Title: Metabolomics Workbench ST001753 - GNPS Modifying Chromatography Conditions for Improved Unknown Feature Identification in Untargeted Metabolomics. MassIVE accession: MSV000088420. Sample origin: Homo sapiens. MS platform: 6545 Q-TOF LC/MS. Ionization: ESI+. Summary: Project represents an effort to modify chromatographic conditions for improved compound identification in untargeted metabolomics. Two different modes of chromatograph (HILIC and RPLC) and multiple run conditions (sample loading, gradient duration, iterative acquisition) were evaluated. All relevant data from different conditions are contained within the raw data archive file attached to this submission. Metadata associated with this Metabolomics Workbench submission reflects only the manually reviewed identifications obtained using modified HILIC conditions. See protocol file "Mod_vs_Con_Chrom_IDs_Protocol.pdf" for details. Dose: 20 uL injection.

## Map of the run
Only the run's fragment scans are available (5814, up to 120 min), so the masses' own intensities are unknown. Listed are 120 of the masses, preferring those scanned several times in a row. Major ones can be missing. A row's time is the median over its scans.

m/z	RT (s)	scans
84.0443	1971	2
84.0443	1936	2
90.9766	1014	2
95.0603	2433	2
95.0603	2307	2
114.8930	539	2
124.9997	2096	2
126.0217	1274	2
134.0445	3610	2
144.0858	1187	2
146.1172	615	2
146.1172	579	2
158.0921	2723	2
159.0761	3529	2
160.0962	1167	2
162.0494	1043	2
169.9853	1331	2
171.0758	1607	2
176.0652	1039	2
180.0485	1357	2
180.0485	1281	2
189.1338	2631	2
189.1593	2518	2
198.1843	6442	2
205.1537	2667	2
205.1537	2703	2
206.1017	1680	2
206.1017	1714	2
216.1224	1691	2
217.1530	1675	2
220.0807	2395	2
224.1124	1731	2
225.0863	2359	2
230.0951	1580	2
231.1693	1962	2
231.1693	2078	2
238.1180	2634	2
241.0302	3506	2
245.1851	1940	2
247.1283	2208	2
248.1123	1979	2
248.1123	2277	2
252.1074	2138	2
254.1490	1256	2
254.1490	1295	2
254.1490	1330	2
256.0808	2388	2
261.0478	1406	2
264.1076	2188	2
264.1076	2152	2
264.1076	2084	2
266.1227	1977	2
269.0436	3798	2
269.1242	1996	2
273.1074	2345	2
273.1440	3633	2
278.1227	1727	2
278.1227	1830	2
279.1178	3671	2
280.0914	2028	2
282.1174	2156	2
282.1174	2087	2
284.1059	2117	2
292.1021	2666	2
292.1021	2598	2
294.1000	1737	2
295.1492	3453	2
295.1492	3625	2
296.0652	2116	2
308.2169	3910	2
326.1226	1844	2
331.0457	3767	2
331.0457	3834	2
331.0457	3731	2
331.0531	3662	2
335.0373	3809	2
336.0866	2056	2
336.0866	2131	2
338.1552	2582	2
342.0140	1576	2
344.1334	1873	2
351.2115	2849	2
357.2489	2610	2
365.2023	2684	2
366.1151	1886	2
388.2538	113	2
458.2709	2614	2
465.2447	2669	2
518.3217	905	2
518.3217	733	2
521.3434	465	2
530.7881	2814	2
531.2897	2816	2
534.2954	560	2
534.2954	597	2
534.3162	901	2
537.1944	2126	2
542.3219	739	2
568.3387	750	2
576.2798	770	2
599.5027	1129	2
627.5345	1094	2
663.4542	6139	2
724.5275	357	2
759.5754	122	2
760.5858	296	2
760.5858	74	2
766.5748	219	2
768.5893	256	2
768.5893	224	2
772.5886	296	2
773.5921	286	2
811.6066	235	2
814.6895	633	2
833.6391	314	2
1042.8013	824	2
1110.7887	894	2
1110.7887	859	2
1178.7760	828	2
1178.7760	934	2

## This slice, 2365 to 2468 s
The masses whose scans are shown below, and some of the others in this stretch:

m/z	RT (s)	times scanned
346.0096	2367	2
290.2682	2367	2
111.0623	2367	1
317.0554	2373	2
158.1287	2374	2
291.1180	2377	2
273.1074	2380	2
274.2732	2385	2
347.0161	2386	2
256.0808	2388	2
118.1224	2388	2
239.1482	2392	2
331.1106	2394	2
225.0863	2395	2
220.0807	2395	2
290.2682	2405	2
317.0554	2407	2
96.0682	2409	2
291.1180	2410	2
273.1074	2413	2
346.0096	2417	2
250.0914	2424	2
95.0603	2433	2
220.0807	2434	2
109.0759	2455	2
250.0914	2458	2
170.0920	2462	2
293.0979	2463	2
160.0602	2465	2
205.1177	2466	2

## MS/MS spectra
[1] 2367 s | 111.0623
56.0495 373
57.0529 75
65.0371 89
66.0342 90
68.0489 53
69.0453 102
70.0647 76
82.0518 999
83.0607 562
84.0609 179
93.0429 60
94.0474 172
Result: No formula scored well. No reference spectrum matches.

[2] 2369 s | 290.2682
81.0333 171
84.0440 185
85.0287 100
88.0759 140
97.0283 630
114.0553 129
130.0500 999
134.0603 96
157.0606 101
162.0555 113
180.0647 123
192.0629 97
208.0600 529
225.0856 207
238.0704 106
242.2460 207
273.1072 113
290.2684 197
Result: Tentative composition C16H36NO3+.

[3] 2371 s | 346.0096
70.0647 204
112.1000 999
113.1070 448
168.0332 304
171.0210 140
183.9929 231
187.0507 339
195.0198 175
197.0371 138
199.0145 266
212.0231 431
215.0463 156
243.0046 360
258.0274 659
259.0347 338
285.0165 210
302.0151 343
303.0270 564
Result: Fragments with one fitting formula: 113.1070 C6H13N2+, 70.0647 C4H8N+. No formula scored well. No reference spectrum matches.

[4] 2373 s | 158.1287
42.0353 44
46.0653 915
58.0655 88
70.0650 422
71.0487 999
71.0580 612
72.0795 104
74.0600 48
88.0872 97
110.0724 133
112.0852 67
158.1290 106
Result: Tentative composition C7H16N3O+. Confidence 0.83.
Annotated peaks:
m/z 158.1290 precursor
m/z 88.0872 C3H10N3+
m/z 74.0600 C3H8NO+
m/z 71.0487 C4H7O+
m/z 70.0650 C4H8N+
m/z 58.0655 C3H8N+
m/z 46.0653 C2H8N+

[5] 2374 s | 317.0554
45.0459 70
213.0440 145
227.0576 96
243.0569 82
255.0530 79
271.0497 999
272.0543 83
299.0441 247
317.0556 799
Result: Mass differences fit H2O to 299.0441, CH2O2 to 271.0497. Candidate ion formulas, none certain: C15H10FN2O5+, score 0.68. Top candidate: [M+H]+ of C15H9FN2O5. Under C15H10FN2O5+: peaks explained: 299.0441 C15H8FN2O4+, 271.0497 C14H8FN2O3+, 243.0569 C13H8FN2O2+. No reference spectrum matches.

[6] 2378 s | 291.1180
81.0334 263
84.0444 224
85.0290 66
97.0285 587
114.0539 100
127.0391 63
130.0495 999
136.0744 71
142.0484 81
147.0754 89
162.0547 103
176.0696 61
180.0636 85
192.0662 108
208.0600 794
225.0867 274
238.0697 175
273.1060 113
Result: C11H19N2O7+; most likely C11H18N2O7 as [M+H]+. No structure assigned. Confidence 0.74.
Annotated peaks:
m/z 238.0697 C11H12NO5+
m/z 225.0867 C10H13N2O4+
m/z 208.0600 C10H10NO4+
m/z 192.0662 C10H10NO3+
m/z 176.0696 C10H10NO2+
m/z 162.0547 C9H8NO2+
m/z 147.0754 C5H11N2O3+
m/z 130.0495 C5H8NO3+
m/z 127.0391 C6H7O3+
m/z 114.0539 C5H8NO2+
m/z 97.0285 C5H5O2+
m/z 85.0290 C4H5O2+
m/z 84.0444 C4H6NO+
m/z 81.0334 C5H5O+
Structure candidates, most likely first:
Chrysopine, NC(=O)CCC1NCC2(OCC(O)C(O)C2O)OC1=O as [M+H]+, p=25%
NC(=O)CCC(NCC(=O)C(O)C(O)C(O)CO)C(=O)O as [M+H-H2O]+, p=21%
other, p=54%

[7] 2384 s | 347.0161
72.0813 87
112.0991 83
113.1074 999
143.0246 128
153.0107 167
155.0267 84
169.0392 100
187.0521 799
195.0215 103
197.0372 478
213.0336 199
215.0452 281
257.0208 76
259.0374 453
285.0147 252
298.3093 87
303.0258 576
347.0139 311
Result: Mass differences fit CO2 to 303.0258. Fragments with one fitting formula: 113.1074 C6H13N2+, 72.0813 C4H10N+. No formula scored well. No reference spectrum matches.

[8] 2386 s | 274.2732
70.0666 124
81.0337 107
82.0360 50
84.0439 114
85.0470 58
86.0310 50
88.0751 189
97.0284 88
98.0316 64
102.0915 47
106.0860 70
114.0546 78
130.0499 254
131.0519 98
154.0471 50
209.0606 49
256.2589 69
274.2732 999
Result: Tentative composition C16H36NO2+.

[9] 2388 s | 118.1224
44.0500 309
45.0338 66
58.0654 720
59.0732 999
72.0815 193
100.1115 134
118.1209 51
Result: [M+H]+ of C6H15NO, probably N,N-Diethylethanolamine, CCN(CC)CCO. Confidence 0.80.
Annotated peaks:
m/z 100.1115 C6H14N+
m/z 72.0815 C4H10N+
m/z 58.0654 C3H8N+
m/z 45.0338 C2H5O+
m/z 44.0500 C2H6N+
Structure candidates for C6H15NO [M+H]+, most likely first:
N,N-Diethylethanolamine, CCN(CC)CCO, p=80%
other, p=20%

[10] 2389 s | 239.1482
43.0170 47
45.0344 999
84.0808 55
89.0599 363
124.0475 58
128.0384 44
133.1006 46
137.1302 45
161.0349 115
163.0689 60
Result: [M+H]+ of C10H22O6; best candidate, uncertain: pentaethylene glycol, OCCOCCOCCOCCOCCO. This scan alone may not settle the call. Confidence 0.61.
Annotated peaks:
m/z 89.0599 C4H9O2+
m/z 45.0344 C2H5O+
m/z 43.0170 C2H3O+
Structure candidates for C10H22O6 [M+H]+, most likely first:
pentaethylene glycol, OCCOCCOCCOCCOCCO, p=61%
other, p=39%

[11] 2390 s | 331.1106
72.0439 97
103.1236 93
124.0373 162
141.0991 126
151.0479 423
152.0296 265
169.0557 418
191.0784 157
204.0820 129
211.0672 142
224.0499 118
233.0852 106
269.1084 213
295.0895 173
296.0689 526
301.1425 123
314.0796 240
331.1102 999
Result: Tentative composition C11H20N2NaO8+. This scan alone may not settle the call.

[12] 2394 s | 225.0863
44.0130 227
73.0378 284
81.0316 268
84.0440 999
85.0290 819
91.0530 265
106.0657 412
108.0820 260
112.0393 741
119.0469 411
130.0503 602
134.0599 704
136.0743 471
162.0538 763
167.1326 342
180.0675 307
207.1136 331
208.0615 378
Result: C10H13N2O4+; most likely C10H12N2O4 as [M+H]+. No structure assigned. Confidence 0.72.
Annotated peaks:
m/z 208.0615 C10H10NO4+
m/z 162.0538 C9H8NO2+
m/z 134.0599 C8H8NO+
m/z 130.0503 C5H8NO3+
m/z 112.0393 C5H6NO2+
m/z 106.0657 C7H8N+
m/z 85.0290 C4H5O2+
m/z 84.0440 C4H6NO+
m/z 44.0130 CH2NO+

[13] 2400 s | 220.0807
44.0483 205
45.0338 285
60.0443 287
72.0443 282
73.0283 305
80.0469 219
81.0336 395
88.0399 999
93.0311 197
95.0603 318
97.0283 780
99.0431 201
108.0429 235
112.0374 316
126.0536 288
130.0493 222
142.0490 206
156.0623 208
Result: Composition C8H14NO6+; not identified further. Confidence 0.98.
Annotated peaks:
m/z 142.0490 C6H8NO3+
m/z 130.0493 C5H8NO3+
m/z 99.0431 C5H7O2+
m/z 97.0283 C5H5O2+
m/z 88.0399 C3H6NO2+
m/z 81.0336 C5H5O+
m/z 73.0283 C3H5O2+
m/z 72.0443 C3H6NO+
m/z 60.0443 C2H6NO+
m/z 45.0338 C2H5O+
Structure candidates for C8H15NO7 [M+H-H2O]+, most likely first:
N-(1-deoxy-fructopyranos-1-yl)glycine betaine, O=C(O)CNCC1(O)OCC(O)C(O)C1O, p=16%
N-(1-Deoxy-1-fructosyl)glycine, O=C(O)CNCC1(O)OC(CO)C(O)C1O, p=6%
Fructosyl-glycine, O=C(O)CNCC(=O)C(O)C(O)C(O)CO, p=4%
other, p=74%

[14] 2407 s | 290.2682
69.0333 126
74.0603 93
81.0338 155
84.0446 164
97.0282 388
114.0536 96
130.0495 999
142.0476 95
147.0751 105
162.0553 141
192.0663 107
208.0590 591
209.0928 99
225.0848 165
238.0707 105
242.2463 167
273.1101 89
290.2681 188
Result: Tentative composition C16H36NO3+.

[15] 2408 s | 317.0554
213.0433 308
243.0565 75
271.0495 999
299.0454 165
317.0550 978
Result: Mass differences fit H2O to 299.0454, CH2O2 to 271.0495. Candidate ion formulas, none certain: C15H10FN2O5+, score 0.68; C10H13N4O6S+, score 0.16; C13H14N2NaO4S+, score 0.09. Top candidate: [M+H]+ of C15H9FN2O5. Under C15H10FN2O5+: fragments: 299.0454 C15H8FN2O4+, 271.0495 C14H8FN2O3+, 243.0565 C13H8FN2O2+. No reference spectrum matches.

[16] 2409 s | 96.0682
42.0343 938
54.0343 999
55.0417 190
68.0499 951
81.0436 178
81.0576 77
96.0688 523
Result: Fragments with one fitting formula: 68.0499 C4H6N+, 54.0343 C3H4N+, 42.0343 C2H4N+. No formula scored well. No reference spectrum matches.

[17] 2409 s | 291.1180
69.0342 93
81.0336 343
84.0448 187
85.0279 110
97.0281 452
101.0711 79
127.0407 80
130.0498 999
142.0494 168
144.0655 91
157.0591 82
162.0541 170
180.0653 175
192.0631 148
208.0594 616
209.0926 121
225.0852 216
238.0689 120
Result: C11H19N2O7+; most likely C11H18N2O7 as [M+H]+. No structure assigned. Confidence 0.73.
Annotated peaks:
m/z 209.0926 C10H13N2O3+
m/z 208.0594 C10H10NO4+
m/z 180.0653 C9H10NO3+
m/z 162.0541 C9H8NO2+
m/z 144.0655 C6H10NO3+
m/z 142.0494 C6H8NO3+
m/z 130.0498 C5H8NO3+
m/z 101.0711 C4H9N2O+
m/z 97.0281 C5H5O2+
m/z 85.0279 C4H5O2+
m/z 84.0448 C4H6NO+
m/z 81.0336 C5H5O+
m/z 69.0342 C4H5O+
Structure candidates, most likely first:
Chrysopine, NC(=O)CCC1NCC2(OCC(O)C(O)C2O)OC1=O as [M+H]+, p=25%
NC(=O)CCC(NCC(=O)C(O)C(O)C(O)CO)C(=O)O as [M+H-H2O]+, p=21%
other, p=54%

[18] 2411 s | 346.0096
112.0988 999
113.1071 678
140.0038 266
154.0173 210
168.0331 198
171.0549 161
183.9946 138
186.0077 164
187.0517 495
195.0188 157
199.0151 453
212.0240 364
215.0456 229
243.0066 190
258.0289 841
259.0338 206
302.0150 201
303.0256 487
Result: Fragments with one fitting formula: 113.1071 C6H13N2+. No formula scored well. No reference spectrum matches.

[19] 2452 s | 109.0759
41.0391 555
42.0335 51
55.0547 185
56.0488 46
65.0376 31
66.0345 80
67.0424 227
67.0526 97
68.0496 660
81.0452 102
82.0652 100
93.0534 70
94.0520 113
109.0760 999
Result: Composition C6H9N2+; not identified further. Confidence 1.00.
Annotated peaks:
m/z 109.0760 precursor
m/z 94.0520 C5H6N2+•
m/z 82.0652 C5H8N+
m/z 81.0452 C4H5N2+
m/z 68.0496 C4H6N+
m/z 66.0345 C4H4N+
m/z 65.0376 C5H5+
m/z 56.0488 C3H6N+
m/z 55.0547 C4H7+
m/z 42.0335 C2H4N+
m/z 41.0391 C3H5+

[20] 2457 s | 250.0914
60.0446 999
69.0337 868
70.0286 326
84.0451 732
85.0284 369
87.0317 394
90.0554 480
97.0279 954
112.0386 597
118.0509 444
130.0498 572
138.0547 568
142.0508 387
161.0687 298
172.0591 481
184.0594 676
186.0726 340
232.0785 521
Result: Tentative composition C9H16NO7+. Confidence 0.89.
Annotated peaks:
m/z 184.0594 C8H10NO4+
m/z 142.0508 C6H8NO3+
m/z 138.0547 C7H8NO2+
m/z 130.0498 C5H8NO3+
m/z 112.0386 C5H6NO2+
m/z 97.0279 C5H5O2+
m/z 90.0554 C3H8NO2+
m/z 85.0284 C4H5O2+
m/z 84.0451 C4H6NO+
m/z 70.0286 C3H4NO+
m/z 69.0337 C4H5O+
m/z 60.0446 C2H6NO+
Structure candidates, most likely first:
5-acetamido-3,5-dideoxy-arabino-hept-2-ulopyranosonic acid, CC(=O)NC1C(O)CC(O)(C(=O)O)OC1CO as [M+H]+, p=6%
C=COC(=O)NC1C(O)OC(CO)C(O)C1O as [M+H]+, p=5%
5-amino-4,6,7,8,9-pentahydroxy-2-oxononanoic acid, NC(C(O)CC(=O)C(=O)O)C(O)C(O)C(O)CO as [M+H-H2O]+, p=3%
other, p=86%

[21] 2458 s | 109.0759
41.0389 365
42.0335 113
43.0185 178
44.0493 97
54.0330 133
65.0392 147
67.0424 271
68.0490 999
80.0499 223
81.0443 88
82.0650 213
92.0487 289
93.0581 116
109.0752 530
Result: Composition C6H9N2+; not identified further. Possibly formed in the source. Confidence 1.00.
Annotated peaks:
m/z 109.0752 precursor
m/z 93.0581 C6H7N+•
m/z 92.0487 C6H6N+
m/z 82.0650 C5H8N+
m/z 81.0443 C4H5N2+
m/z 80.0499 C5H6N+
m/z 68.0490 C4H6N+
m/z 65.0392 C5H5+
m/z 54.0330 C3H4N+
m/z 44.0493 C2H6N+
m/z 42.0335 C2H4N+
m/z 41.0389 C3H5+

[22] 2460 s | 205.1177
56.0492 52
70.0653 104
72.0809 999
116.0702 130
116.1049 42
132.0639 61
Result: C8H17N2O4+; most likely C8H16N2O4 as [M+H]+. No structure assigned. Confidence 0.97. Class: Carboxylic acids and derivatives.
Annotated peaks:
m/z 116.0702 C5H10NO2+
m/z 72.0809 C4H10N+
m/z 70.0653 C4H8N+
m/z 56.0492 C3H6N+

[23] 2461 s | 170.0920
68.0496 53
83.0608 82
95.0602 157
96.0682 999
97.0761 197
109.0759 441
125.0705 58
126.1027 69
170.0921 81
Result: Level 2: 3-methylhistidine | C7H11N3O2 | [M+H]+ | Cn1cncc1CC(N)C(=O)O.
Annotated peaks:
m/z 170.0921 precursor
m/z 126.1027 C6H12N3+
m/z 125.0705 C6H9N2O+
m/z 109.0759 C6H9N2+
m/z 97.0761 C5H9N2+ (*Cc1cncn1C)
m/z 95.0602 C5H7N2+ (*Cc1cncn1C)
m/z 83.0608 C4H7N2+ (*c1cncn1C)
m/z 68.0496 C4H6N+

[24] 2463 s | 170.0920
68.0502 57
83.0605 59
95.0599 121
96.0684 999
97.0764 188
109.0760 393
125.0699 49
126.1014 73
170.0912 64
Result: 3-methylhistidine, C7H11N3O2, [M+H]+, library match (level 2). SMILES Cn1cncc1CC(N)C(=O)O Alternative with the same formula: 1-Methyl-L-histidine (Cn1cnc(CC(N)C(=O)O)c1).
Annotated peaks:
m/z 170.0912 precursor
m/z 125.0699 C6H9N2O+
m/z 109.0760 C6H9N2+
m/z 97.0764 C5H9N2+
m/z 95.0599 C5H7N2+
m/z 83.0605 C4H7N2+
m/z 68.0502 C4H6N+

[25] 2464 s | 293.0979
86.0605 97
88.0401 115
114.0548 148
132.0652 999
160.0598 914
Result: Level 2: EDTA | C10H16N2O8 | [M+H]+ | O=C(O)CN(CCN(CC(=O)O)CC(=O)O)CC(=O)O.
Annotated peaks:
m/z 160.0598 C6H10NO4+ (*CCN(CC(=O)O)CC(=O)O)
m/z 132.0652 C5H10NO3+
m/z 114.0548 C5H8NO2+
m/z 88.0401 C3H6NO2+
m/z 86.0605 C4H8NO+

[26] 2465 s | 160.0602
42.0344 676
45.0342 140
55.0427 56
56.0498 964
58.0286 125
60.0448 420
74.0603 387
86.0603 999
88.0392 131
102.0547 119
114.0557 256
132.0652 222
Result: Composition C6H10NO4+; not identified further. Confidence 0.99. Class: Carboxylic acids and derivatives.
Annotated peaks:
m/z 132.0652 C5H10NO3+
m/z 114.0557 C5H8NO2+
m/z 102.0547 C4H8NO2+
m/z 88.0392 C3H6NO2+
m/z 86.0603 C4H8NO+
m/z 74.0603 C3H8NO+
m/z 60.0448 C2H6NO+
m/z 58.0286 C2H4NO+
m/z 56.0498 C3H6N+
m/z 45.0342 C2H5O+
m/z 42.0344 C2H4N+

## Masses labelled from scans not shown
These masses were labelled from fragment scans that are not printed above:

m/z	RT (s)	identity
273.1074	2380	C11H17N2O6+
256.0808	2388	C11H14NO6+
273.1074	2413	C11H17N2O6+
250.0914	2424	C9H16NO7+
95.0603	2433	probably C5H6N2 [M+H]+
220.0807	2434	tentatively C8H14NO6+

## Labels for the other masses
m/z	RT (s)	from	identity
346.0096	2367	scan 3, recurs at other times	no label (perhaps background, or a peak's tail)
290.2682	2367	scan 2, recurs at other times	tentatively C16H36NO3+ (perhaps background, or a peak's tail)
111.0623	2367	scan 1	no label
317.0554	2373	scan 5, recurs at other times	no label (perhaps background, or a peak's tail)
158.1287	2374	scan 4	tentatively C7H16N3O+
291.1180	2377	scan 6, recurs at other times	probably C11H18N2O7 [M+H]+ (perhaps background, or a peak's tail)
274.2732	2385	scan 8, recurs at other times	tentatively C16H36NO2+ (perhaps background, or a peak's tail)
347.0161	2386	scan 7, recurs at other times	no label (perhaps background, or a peak's tail)
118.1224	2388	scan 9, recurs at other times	likely N,N-Diethylethanolamine, C6H15NO [M+H]+, usually a lab contaminant (perhaps background, or a peak's tail)
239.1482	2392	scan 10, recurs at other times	tentatively pentaethylene glycol, C10H22O6 [M+H]+, usually a lab contaminant (perhaps background, or a peak's tail)
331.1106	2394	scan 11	tentatively C11H20N2NaO8+
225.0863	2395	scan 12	probably C10H12N2O4 [M+H]+
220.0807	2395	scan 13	C8H14NO6+
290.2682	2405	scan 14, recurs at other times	tentatively C16H36NO3+ (perhaps background, or a peak's tail)
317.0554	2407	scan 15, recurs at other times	no label (perhaps background, or a peak's tail)
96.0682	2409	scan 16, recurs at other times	no label (perhaps background, or a peak's tail)
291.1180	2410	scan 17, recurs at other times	probably C11H18N2O7 [M+H]+ (perhaps background, or a peak's tail)
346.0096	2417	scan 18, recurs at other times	no label (perhaps background, or a peak's tail)
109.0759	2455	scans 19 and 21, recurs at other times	C6H9N2+ (perhaps background, or a peak's tail)
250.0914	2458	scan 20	tentatively C9H16NO7+
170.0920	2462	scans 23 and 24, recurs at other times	putatively 3-methylhistidine, C7H11N3O2 [M+H]+ (perhaps background, or a peak's tail)
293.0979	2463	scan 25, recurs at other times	putatively EDTA, C10H16N2O8 [M+H]+, usually a lab contaminant (perhaps background, or a peak's tail)
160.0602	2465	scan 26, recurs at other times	C6H10NO4+ (perhaps background, or a peak's tail)
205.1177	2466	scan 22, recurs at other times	probably C8H16N2O4 [M+H]+ (perhaps background, or a peak's tail)